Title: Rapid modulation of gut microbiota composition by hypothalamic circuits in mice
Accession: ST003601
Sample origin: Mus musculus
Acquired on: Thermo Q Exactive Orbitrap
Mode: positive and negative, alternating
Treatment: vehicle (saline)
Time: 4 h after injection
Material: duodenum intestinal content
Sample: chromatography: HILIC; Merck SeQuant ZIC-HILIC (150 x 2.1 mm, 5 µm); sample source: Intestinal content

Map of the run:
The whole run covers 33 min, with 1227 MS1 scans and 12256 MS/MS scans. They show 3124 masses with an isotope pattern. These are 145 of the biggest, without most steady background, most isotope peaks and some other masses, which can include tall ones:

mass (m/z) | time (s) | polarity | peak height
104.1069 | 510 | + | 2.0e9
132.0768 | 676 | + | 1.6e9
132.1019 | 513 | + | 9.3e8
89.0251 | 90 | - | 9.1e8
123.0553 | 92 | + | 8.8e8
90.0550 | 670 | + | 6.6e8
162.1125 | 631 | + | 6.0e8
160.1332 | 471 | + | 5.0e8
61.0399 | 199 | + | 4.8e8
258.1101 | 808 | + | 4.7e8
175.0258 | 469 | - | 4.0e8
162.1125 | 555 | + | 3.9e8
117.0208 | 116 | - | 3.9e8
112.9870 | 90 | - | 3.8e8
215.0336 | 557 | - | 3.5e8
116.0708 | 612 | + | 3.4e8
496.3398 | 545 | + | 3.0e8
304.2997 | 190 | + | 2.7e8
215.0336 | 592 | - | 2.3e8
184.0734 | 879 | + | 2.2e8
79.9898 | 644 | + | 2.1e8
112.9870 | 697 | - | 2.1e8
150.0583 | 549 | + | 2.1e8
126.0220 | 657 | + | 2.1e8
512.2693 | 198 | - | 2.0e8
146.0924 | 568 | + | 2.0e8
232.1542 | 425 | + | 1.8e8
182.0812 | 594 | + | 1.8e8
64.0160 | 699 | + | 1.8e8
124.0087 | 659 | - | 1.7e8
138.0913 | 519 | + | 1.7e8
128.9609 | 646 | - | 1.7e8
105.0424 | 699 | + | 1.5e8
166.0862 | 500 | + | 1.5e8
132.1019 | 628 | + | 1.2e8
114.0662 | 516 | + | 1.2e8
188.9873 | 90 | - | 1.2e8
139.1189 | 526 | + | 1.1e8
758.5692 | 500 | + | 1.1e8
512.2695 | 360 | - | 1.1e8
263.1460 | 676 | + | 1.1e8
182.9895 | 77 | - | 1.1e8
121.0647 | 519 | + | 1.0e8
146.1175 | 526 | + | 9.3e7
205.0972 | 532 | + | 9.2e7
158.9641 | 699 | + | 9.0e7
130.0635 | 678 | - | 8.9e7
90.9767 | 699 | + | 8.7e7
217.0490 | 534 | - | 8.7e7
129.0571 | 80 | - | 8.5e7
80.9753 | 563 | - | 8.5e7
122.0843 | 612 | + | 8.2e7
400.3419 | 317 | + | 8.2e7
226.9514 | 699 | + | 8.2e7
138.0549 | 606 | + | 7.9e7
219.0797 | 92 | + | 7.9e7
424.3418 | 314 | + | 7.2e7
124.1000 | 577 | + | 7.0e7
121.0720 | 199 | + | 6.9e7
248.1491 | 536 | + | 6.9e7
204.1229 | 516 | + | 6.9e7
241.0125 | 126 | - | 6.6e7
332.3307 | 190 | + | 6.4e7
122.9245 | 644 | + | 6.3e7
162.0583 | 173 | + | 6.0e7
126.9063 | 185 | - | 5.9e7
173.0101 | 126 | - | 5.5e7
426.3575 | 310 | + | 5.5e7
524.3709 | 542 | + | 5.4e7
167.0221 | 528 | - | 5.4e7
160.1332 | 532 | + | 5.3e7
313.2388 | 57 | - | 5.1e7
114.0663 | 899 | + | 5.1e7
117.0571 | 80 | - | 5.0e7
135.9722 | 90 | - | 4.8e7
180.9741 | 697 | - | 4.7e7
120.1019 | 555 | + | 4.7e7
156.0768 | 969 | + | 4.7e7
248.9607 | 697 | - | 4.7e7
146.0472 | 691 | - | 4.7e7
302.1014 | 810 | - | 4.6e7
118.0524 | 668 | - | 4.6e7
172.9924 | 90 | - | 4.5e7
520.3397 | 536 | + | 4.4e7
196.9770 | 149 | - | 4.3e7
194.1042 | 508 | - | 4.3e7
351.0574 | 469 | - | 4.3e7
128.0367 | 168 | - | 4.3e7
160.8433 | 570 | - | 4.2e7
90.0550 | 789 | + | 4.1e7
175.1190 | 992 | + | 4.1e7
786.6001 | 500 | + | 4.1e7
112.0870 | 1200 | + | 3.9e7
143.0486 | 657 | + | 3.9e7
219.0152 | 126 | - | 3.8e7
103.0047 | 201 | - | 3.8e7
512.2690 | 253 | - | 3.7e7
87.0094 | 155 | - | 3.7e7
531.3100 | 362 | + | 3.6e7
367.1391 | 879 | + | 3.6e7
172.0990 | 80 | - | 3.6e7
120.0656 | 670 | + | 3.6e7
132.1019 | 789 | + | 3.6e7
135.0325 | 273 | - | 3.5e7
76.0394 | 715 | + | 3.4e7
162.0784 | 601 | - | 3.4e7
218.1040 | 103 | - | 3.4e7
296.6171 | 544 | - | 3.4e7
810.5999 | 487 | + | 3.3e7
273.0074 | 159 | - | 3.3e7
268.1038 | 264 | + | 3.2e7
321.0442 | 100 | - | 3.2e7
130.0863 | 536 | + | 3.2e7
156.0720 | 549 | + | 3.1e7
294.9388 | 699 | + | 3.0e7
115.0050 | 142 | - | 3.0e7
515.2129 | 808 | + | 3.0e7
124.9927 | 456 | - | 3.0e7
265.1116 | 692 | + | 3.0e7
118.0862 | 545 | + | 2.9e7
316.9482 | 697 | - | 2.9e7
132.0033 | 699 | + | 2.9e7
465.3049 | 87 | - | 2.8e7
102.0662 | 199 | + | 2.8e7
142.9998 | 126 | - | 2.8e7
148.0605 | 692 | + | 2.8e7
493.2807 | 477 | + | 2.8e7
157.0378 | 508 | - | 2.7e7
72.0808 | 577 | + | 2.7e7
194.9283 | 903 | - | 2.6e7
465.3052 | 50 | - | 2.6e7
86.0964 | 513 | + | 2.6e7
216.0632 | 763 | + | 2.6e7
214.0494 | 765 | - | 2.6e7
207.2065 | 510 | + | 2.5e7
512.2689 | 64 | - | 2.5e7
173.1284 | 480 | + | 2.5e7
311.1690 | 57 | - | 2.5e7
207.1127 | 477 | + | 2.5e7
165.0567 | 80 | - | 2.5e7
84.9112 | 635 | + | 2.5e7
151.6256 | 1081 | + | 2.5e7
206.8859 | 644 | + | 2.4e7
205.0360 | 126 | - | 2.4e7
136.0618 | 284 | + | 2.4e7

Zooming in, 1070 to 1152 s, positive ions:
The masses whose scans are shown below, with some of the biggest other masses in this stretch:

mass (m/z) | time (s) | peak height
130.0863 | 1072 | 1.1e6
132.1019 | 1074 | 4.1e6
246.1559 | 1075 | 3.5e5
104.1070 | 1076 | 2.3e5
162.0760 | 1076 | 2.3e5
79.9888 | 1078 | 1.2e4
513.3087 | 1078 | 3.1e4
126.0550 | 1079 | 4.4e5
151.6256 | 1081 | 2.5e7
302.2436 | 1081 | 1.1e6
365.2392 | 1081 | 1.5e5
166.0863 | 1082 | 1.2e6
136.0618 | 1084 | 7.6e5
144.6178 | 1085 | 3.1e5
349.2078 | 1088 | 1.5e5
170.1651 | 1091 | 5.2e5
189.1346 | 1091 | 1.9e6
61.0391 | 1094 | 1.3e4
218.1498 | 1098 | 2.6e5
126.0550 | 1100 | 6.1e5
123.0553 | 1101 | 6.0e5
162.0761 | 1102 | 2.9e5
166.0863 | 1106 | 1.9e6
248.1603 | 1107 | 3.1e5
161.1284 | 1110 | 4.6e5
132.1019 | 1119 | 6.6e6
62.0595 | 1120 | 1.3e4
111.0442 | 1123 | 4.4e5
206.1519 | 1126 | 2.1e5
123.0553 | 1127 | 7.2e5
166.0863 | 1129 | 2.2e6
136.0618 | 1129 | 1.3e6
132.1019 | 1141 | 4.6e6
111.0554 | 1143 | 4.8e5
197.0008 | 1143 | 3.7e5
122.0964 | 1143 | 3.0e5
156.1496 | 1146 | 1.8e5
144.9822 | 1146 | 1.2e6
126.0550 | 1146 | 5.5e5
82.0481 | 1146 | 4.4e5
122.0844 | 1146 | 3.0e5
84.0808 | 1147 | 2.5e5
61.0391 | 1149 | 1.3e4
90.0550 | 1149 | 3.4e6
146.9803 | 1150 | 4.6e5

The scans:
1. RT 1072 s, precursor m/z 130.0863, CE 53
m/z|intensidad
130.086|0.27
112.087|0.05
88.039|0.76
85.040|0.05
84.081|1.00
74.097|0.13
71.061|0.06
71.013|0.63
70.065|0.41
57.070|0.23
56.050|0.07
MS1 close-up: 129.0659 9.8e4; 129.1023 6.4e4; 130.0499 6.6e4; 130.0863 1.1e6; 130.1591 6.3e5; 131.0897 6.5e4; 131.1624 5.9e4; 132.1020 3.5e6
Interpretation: C6H12NO2+; most likely C6H11NO2 as [M+H]+. No structure assigned. Confidence 0.99.
Assigned peaks:
- 130.086: C6H12NO2+ (precursor)
- 88.039: C3H6NO2+ (loss of C3H6)
- 84.081: C5H10N+ (loss of CH2O2)
- 74.097: C4H12N+ (loss of C2O2)
- 71.013: C3H3O2+ (loss of C3H9N)
- 70.065: C4H8N+ (loss of C2H4O2)
- 57.070: C4H9+ (loss of C2H3NO2)
- 56.050: C3H6N+ (loss of C3H6O2)
Candidates for C6H11NO2 [M+H]+, with the chance of each:
- Pipecolic acid, O=C(O)C1CCCCN1 (34%)
- 2-iminohexanoic acid, CCCCC(=N)C(=O)O (4%)
- none of these (62%)

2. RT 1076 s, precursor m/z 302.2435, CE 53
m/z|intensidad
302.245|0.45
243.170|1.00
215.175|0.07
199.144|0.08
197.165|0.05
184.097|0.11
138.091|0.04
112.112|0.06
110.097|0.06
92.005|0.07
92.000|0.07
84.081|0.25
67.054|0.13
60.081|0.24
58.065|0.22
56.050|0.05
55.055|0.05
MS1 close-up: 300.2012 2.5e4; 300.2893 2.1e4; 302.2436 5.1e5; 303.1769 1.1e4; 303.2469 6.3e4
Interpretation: Ion formula C15H32N3O3+; adduct and structure open. Confidence 0.96.
Assigned peaks:
- 302.245: C15H32N3O3+ (precursor)
- 243.170: C12H23N2O3+ (loss of C3H9N)
- 215.175: C11H23N2O2+ (loss of C4H9NO)
- 199.144: C10H19N2O2+ (loss of C5H13NO)
- 197.165: C11H21N2O+ (loss of C4H11NO2)
- 138.091: C8H12NO+
- 112.112: C7H14N+ (loss of C8H18N2O3)
- 110.097: C7H12N+ (loss of C8H20N2O3)
- 84.081: C5H10N+
- 67.054: C5H7+
- 60.081: C3H10N+
- 58.065: C3H8N+
- 56.050: C3H6N+
- 55.055: C4H7+

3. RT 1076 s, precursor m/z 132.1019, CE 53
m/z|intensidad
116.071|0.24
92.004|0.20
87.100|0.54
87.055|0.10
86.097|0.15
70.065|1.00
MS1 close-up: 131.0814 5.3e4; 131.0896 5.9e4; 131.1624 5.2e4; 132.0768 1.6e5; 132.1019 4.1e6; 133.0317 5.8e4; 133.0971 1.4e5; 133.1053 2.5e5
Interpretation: [M+H]+ of C6H13NO2; a weak lead is Leucine, CC(C)CC(N)C(=O)O or something close to it. Confidence 0.55. Class: Carboxylic acids and derivatives.
Assigned peaks:
- 116.071: C5H10NO2+ (loss of CH4)
- 86.097: C5H12N+ (loss of CH2O2)
- 70.065: C4H8N+ (loss of C2H6O2)

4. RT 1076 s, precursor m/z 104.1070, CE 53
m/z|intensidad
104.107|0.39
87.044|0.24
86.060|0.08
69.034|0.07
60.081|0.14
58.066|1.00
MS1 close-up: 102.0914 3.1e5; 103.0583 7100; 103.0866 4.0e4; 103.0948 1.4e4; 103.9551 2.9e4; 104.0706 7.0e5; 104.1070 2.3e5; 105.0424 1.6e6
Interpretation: Ion formula C5H14NO+; adduct and structure open. Confidence 1.00.
Assigned peaks:
- 104.107: C5H14NO+ (precursor)
- 60.081: C3H10N+ (loss of C2H4O)
- 58.066: C3H8N+ (loss of C2H6O)

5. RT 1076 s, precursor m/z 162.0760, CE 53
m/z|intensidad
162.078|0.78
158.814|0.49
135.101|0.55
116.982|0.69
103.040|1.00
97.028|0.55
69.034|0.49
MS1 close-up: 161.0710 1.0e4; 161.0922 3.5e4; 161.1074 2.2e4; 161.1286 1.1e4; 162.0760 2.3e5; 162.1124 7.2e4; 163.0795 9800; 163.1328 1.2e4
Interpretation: Ion formula C6H12NO4+; adduct and structure open. Confidence 0.91.
Assigned peaks:
- 162.078: C6H12NO4+ (precursor)
- 103.040: C4H7O3+ (loss of C2H5NO)
- 97.028: C5H5O2+
- 69.034: C4H5O+ (loss of C2H7NO3)

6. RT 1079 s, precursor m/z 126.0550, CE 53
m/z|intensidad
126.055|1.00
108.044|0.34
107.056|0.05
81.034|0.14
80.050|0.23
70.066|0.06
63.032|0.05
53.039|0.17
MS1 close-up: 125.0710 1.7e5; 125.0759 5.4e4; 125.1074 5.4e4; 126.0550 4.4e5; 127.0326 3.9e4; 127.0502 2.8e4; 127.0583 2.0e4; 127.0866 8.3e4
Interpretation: C6H8NO2+; most likely C6H7NO2 as [M+H]+. No structure assigned. Confidence 0.96.
Assigned peaks:
- 126.055: C6H8NO2+ (precursor)
- 108.044: C6H6NO+ (loss of H2O)
- 81.034: C5H5O+ (loss of CH3NO)
- 80.050: C5H6N+ (loss of CH2O2)
- 70.066: C4H8N+ (loss of C2O2)
- 53.039: C4H5+ (loss of C2H3NO2)
Candidates for C6H7NO2 [M+H]+, with the chance of each:
- 4-Aminocatechol, Nc1ccc(O)c(O)c1 (6%)
- 3-aminobenzene-1,2-diol, Nc1cccc(O)c1O (4%)
- none of these (90%)

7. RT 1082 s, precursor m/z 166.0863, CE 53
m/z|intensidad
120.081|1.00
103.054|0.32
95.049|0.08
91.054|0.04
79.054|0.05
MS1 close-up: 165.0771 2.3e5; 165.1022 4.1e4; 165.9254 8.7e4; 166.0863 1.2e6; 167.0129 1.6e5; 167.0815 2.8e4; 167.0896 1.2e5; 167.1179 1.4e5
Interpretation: Level 2: Phenylalanine | C9H11NO2 | [M+H]+ | NC(Cc1ccccc1)C(=O)O.
Assigned peaks:
- 120.081: C8H10N+ (loss of CH2O2)
- 103.054: C8H7+ (loss of CH5NO2)
- 95.049: C6H7O+ (loss of C3H5NO)
- 91.054: C7H7+ (loss of C2H5NO2)
- 79.054: C6H7+ (loss of C3H5NO2)

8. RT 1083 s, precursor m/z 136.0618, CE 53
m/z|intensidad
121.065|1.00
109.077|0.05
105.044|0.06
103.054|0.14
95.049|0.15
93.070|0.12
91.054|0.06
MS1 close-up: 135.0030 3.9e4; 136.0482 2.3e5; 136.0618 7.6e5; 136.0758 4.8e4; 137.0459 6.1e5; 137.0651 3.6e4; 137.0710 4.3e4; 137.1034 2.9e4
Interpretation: Ion formula C5H6N5+; adduct and structure open. This scan alone may not settle the call. Some main peaks are unassigned, so the spectrum may be mixed.

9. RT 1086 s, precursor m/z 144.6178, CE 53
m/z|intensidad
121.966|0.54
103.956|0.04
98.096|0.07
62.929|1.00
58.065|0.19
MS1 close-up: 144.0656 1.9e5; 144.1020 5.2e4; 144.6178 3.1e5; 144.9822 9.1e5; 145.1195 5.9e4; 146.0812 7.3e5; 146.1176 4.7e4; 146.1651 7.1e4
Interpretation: Unassigned. The spectrum may be mixed.

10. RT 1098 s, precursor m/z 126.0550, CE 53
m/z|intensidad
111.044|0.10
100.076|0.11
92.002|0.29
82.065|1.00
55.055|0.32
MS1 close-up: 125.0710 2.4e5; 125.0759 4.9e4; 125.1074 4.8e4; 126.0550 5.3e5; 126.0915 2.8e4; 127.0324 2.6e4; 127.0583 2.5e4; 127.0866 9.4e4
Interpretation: C6H8NO2+; most likely C6H7NO2 as [M+H]+. No structure assigned. Confidence 0.83.
Assigned peaks:
- 82.065: C5H8N+ (loss of CO2)
- 55.055: C4H7+ (loss of C2HNO2)

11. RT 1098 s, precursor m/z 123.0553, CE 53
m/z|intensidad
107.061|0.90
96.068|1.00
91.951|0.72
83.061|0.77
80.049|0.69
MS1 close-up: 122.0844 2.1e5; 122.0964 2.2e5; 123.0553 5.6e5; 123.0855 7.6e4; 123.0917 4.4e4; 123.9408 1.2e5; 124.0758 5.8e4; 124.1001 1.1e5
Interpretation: C6H7N2O+; most likely C6H6N2O as [M+H]+. No structure assigned.

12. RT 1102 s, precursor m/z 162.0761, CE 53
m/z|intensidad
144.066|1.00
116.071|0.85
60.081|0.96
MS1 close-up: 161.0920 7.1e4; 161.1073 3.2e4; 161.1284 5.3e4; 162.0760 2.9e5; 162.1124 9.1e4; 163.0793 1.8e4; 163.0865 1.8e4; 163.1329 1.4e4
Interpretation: C6H12NO4+; most likely C6H11NO4 as [M+H]+. No structure assigned. Confidence 0.74.
Assigned peaks:
- 144.066: C6H10NO3+ (loss of H2O)
- 116.071: C5H10NO2+ (loss of CH2O2)
- 60.081: C3H10N+ (loss of C3H2O4)
Candidates for C6H11NO4 [M+H]+, with the chance of each:
- 2-Amino-3-methylpentanedioic acid, CC(CC(=O)O)C(N)C(=O)O (26%)
- Aminoadipate, NC(CCCC(=O)O)C(=O)O (4%)
- none of these (70%)

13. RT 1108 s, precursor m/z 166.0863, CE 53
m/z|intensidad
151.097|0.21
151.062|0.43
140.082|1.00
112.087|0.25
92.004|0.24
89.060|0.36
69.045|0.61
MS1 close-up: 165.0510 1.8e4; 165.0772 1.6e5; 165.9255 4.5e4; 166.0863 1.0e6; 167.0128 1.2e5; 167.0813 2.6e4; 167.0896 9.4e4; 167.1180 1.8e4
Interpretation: Ion formula probably C9H12NO2+.

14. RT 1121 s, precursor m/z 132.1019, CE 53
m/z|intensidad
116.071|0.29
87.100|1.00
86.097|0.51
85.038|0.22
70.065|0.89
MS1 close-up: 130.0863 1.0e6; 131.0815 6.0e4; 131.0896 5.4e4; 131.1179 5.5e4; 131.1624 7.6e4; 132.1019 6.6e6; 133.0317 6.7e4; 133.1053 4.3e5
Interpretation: C6H14NO2+; most likely C6H13NO2 as [M+H]+. No structure assigned. Confidence 0.79.
Assigned peaks:
- 116.071: C5H10NO2+ (loss of CH4)
- 86.097: C5H12N+ (loss of CH2O2)
- 70.065: C4H8N+ (loss of C2H6O2)
Candidates for C6H13NO2 [M+H]+, with the chance of each:
- Isoleucine, CCC(C)C(N)C(=O)O (27%)
- tert-leucine, CC(C)(C)C(N)C(=O)O (4%)
- none of these (69%)

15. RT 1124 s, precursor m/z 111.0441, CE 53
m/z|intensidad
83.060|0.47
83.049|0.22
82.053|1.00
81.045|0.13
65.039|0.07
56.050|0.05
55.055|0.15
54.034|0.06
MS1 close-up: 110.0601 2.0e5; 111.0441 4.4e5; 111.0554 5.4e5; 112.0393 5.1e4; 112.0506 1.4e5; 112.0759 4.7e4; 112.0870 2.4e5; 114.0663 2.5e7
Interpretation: Ion formula probably C6H7O2+. Some main peaks are unassigned, so the spectrum may be mixed. The spectrum may be mixed.

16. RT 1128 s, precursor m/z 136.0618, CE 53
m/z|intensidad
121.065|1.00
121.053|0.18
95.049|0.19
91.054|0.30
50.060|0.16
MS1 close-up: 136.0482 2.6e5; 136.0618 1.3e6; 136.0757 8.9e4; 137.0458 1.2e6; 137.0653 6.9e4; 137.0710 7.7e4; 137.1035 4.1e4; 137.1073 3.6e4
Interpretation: Ion formula probably C5H6N5+. Some main peaks are unassigned, so the spectrum may be mixed.

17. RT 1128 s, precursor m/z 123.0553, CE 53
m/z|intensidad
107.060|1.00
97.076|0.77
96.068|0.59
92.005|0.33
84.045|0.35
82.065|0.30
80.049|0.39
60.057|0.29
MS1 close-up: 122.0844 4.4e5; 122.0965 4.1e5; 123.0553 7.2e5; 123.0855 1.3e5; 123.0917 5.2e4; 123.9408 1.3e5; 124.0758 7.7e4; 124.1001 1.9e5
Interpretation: Ion formula probably C6H7N2O+. Some main peaks are unassigned, so the spectrum may be mixed.

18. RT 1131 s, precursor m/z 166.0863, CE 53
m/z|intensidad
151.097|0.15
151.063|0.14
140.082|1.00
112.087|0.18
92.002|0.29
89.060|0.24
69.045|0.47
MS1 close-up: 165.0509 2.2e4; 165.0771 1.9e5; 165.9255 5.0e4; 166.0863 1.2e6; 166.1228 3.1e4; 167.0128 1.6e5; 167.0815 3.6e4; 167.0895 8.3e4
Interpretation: Ion formula probably C9H12NO2+.

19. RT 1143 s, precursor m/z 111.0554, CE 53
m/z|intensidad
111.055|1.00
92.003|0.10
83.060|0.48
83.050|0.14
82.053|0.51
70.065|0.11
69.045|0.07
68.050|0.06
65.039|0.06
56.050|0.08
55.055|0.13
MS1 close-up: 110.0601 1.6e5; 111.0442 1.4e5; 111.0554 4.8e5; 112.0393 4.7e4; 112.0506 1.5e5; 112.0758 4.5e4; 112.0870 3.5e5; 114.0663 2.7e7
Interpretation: [M+H]+ of C5H6N2O; a weak lead is Imidazole-4-acetaldehyde, O=CCc1c[nH]cn1 or something close to it. Confidence 0.51.
Assigned peaks:
- 111.055: C5H7N2O+ (precursor)
- 83.060: C4H7N2+ (loss of CO)
- 69.045: C3H5N2+ (loss of C2H2O)
- 68.050: C4H6N+ (loss of HNCO)
- 56.050: C3H6N+ (loss of C2HNO)
- 55.055: C4H7+ (loss of CN2O)
Candidates for C5H6N2O [M+H]+, with the chance of each:
- Imidazole-4-acetaldehyde, O=CCc1c[nH]cn1 (41%)
- none of these (59%)

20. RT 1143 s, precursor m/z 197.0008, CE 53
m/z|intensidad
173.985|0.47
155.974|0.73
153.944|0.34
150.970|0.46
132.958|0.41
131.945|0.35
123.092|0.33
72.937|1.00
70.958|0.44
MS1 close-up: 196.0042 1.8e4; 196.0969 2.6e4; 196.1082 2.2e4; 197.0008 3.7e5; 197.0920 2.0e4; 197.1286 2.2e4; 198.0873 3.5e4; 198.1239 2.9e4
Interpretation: Likely inorganic or metal-containing ion. Confidence 0.65.

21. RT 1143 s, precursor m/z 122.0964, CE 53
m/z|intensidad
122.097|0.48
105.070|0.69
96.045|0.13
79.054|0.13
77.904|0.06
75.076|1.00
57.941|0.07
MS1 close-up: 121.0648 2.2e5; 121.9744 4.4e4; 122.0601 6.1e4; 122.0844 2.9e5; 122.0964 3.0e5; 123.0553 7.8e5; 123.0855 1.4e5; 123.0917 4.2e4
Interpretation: Ion formula C8H12N+; adduct and structure open. The spectrum may be mixed.

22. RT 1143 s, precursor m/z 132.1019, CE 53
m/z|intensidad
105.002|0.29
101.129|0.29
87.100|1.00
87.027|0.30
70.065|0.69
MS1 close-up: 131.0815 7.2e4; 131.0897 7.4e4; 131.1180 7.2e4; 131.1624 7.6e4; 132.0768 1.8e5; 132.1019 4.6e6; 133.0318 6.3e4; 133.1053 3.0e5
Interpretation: Ion formula C6H14NO2+; adduct and structure open. Some main peaks are unassigned, so the spectrum may be mixed.

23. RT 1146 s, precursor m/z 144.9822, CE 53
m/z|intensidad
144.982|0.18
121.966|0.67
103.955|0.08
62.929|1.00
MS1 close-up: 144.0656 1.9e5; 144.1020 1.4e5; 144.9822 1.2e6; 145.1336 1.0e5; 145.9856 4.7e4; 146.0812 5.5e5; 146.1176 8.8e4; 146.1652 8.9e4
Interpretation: Likely inorganic or metal-containing ion. Confidence 0.80.

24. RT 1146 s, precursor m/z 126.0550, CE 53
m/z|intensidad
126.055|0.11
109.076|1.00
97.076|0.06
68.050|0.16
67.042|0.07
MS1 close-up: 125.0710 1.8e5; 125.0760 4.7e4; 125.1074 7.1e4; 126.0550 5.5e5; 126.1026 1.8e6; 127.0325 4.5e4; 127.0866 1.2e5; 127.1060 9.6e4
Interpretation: C6H8NO2+; most likely C6H7NO2 as [M+H]+. No structure assigned. Some main peaks are unassigned, so the spectrum may be mixed. The spectrum may be mixed.

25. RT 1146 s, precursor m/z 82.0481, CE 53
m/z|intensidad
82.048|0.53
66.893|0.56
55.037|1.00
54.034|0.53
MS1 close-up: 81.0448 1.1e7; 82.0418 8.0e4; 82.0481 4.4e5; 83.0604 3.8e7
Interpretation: Ion formula C4H5N2+; adduct and structure open. The selected precursor is its M+1 isotope peak.

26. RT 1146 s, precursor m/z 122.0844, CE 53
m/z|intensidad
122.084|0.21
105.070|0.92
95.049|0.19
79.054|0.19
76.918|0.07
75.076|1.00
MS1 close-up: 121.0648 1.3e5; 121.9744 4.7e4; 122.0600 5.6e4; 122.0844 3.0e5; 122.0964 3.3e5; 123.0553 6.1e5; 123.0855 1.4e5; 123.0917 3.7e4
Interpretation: Fragments with one fitting formula: 79.054 C6H7+. The spectrum may be mixed.

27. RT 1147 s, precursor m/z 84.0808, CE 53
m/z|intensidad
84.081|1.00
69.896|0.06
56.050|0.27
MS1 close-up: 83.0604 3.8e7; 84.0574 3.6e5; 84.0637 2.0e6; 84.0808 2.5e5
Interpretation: Ion formula probably C5H10N+. Confidence 0.68. The spectrum may be mixed.
Assigned peaks:
- 84.081: C5H10N+ (precursor)
- 56.050: C3H6N+ (loss of C2H4)
Candidates for C5H9N [M+H]+, with the chance of each:
- Pentanenitrile, CCCCC#N (11%)
- 2-Methylbutyronitrile, CCC(C)C#N (4%)
- none of these (85%)

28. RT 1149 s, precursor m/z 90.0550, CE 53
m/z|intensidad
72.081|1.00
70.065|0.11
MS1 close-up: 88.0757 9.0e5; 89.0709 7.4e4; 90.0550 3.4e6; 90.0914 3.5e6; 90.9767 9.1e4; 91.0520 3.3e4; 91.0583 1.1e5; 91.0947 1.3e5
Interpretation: Ion formula C3H8NO2+; adduct and structure open. Some main peaks are unassigned, so the spectrum may be mixed. The spectrum may be mixed.

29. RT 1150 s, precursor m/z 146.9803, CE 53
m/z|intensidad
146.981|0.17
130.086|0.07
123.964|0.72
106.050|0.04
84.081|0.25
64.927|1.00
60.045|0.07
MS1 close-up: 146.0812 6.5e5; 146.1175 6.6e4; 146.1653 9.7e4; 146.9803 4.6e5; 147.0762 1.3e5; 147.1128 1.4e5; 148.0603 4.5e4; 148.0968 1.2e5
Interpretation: Likely inorganic or metal-containing ion. Confidence 0.80.

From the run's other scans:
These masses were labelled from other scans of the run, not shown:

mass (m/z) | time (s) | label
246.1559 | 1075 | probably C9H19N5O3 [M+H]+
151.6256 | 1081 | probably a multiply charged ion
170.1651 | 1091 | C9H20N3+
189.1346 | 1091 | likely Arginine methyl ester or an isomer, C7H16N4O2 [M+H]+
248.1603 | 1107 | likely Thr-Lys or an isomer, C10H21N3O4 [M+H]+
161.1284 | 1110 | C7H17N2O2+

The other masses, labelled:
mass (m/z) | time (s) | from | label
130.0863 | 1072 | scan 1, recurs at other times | probably C6H11NO2 [M+H]+ (perhaps background, or a peak's tail)
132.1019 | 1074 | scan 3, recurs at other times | tentatively Leucine or an isomer, C6H13NO2 [M+H]+ (perhaps background, or a peak's tail)
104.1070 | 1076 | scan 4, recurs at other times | C5H14NO+ (perhaps background, or a peak's tail)
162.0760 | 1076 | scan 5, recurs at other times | C6H12NO4+ (perhaps background, or a peak's tail)
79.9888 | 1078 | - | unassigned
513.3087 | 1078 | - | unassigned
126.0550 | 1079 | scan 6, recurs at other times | probably C6H7NO2 [M+H]+ (perhaps background, or a peak's tail)
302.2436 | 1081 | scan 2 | C15H32N3O3+
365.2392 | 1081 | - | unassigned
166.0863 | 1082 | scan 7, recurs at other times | putatively Phenylalanine, C9H11NO2 [M+H]+ (perhaps background, or a peak's tail)
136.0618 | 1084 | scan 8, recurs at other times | probably C5H6N5+ (the spectrum may be mixed) (perhaps background, or a peak's tail)
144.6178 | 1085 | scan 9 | unassigned
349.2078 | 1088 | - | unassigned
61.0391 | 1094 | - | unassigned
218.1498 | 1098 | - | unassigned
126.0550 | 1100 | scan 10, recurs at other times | probably C6H7NO2 [M+H]+ (perhaps background, or a peak's tail)
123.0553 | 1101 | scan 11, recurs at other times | probably C6H6N2O [M+H]+ (perhaps background, or a peak's tail)
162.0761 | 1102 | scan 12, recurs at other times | probably C6H11NO4 [M+H]+ (perhaps background, or a peak's tail)
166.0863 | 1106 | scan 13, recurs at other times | tentatively C9H12NO2+ (perhaps background, or a peak's tail)
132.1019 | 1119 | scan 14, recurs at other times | probably C6H13NO2 [M+H]+ (perhaps background, or a peak's tail)
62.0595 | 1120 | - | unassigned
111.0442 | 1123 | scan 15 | tentatively C6H7O2+ (the spectrum may be mixed)
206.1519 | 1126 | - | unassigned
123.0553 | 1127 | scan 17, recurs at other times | tentatively C6H7N2O+ (the spectrum may be mixed) (perhaps background, or a peak's tail)
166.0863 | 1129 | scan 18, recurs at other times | tentatively C9H12NO2+ (perhaps background, or a peak's tail)
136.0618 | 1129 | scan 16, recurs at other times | tentatively C5H6N5+ (the spectrum may be mixed) (perhaps background, or a peak's tail)
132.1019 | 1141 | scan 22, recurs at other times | probably C6H14NO2+ (the spectrum may be mixed) (perhaps background, or a peak's tail)
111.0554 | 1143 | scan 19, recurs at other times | tentatively Imidazole-4-acetaldehyde or an isomer, C5H6N2O [M+H]+ (perhaps background, or a peak's tail)
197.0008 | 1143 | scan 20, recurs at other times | probably an inorganic or metal-containing ion (perhaps background, or a peak's tail)
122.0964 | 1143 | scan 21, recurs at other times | probably C8H12N+ (the spectrum may be mixed) (perhaps background, or a peak's tail)
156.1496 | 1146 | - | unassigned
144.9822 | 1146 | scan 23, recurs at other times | probably an inorganic or metal-containing ion (perhaps background, or a peak's tail)
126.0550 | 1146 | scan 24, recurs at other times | probably C6H7NO2 [M+H]+ (the spectrum may be mixed) (perhaps background, or a peak's tail)
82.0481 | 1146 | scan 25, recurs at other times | perhaps an isotope peak of C4H5N2+ (perhaps background, or a peak's tail)
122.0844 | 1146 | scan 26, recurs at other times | unassigned (perhaps background, or a peak's tail)
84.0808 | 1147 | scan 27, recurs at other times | tentatively C5H10N+ (the spectrum may be mixed) (perhaps background, or a peak's tail)
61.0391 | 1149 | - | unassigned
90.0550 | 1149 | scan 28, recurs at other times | probably C3H8NO2+ (the spectrum may be mixed) (perhaps background, or a peak's tail)
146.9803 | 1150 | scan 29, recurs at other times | probably an inorganic or metal-containing ion (perhaps background, or a peak's tail)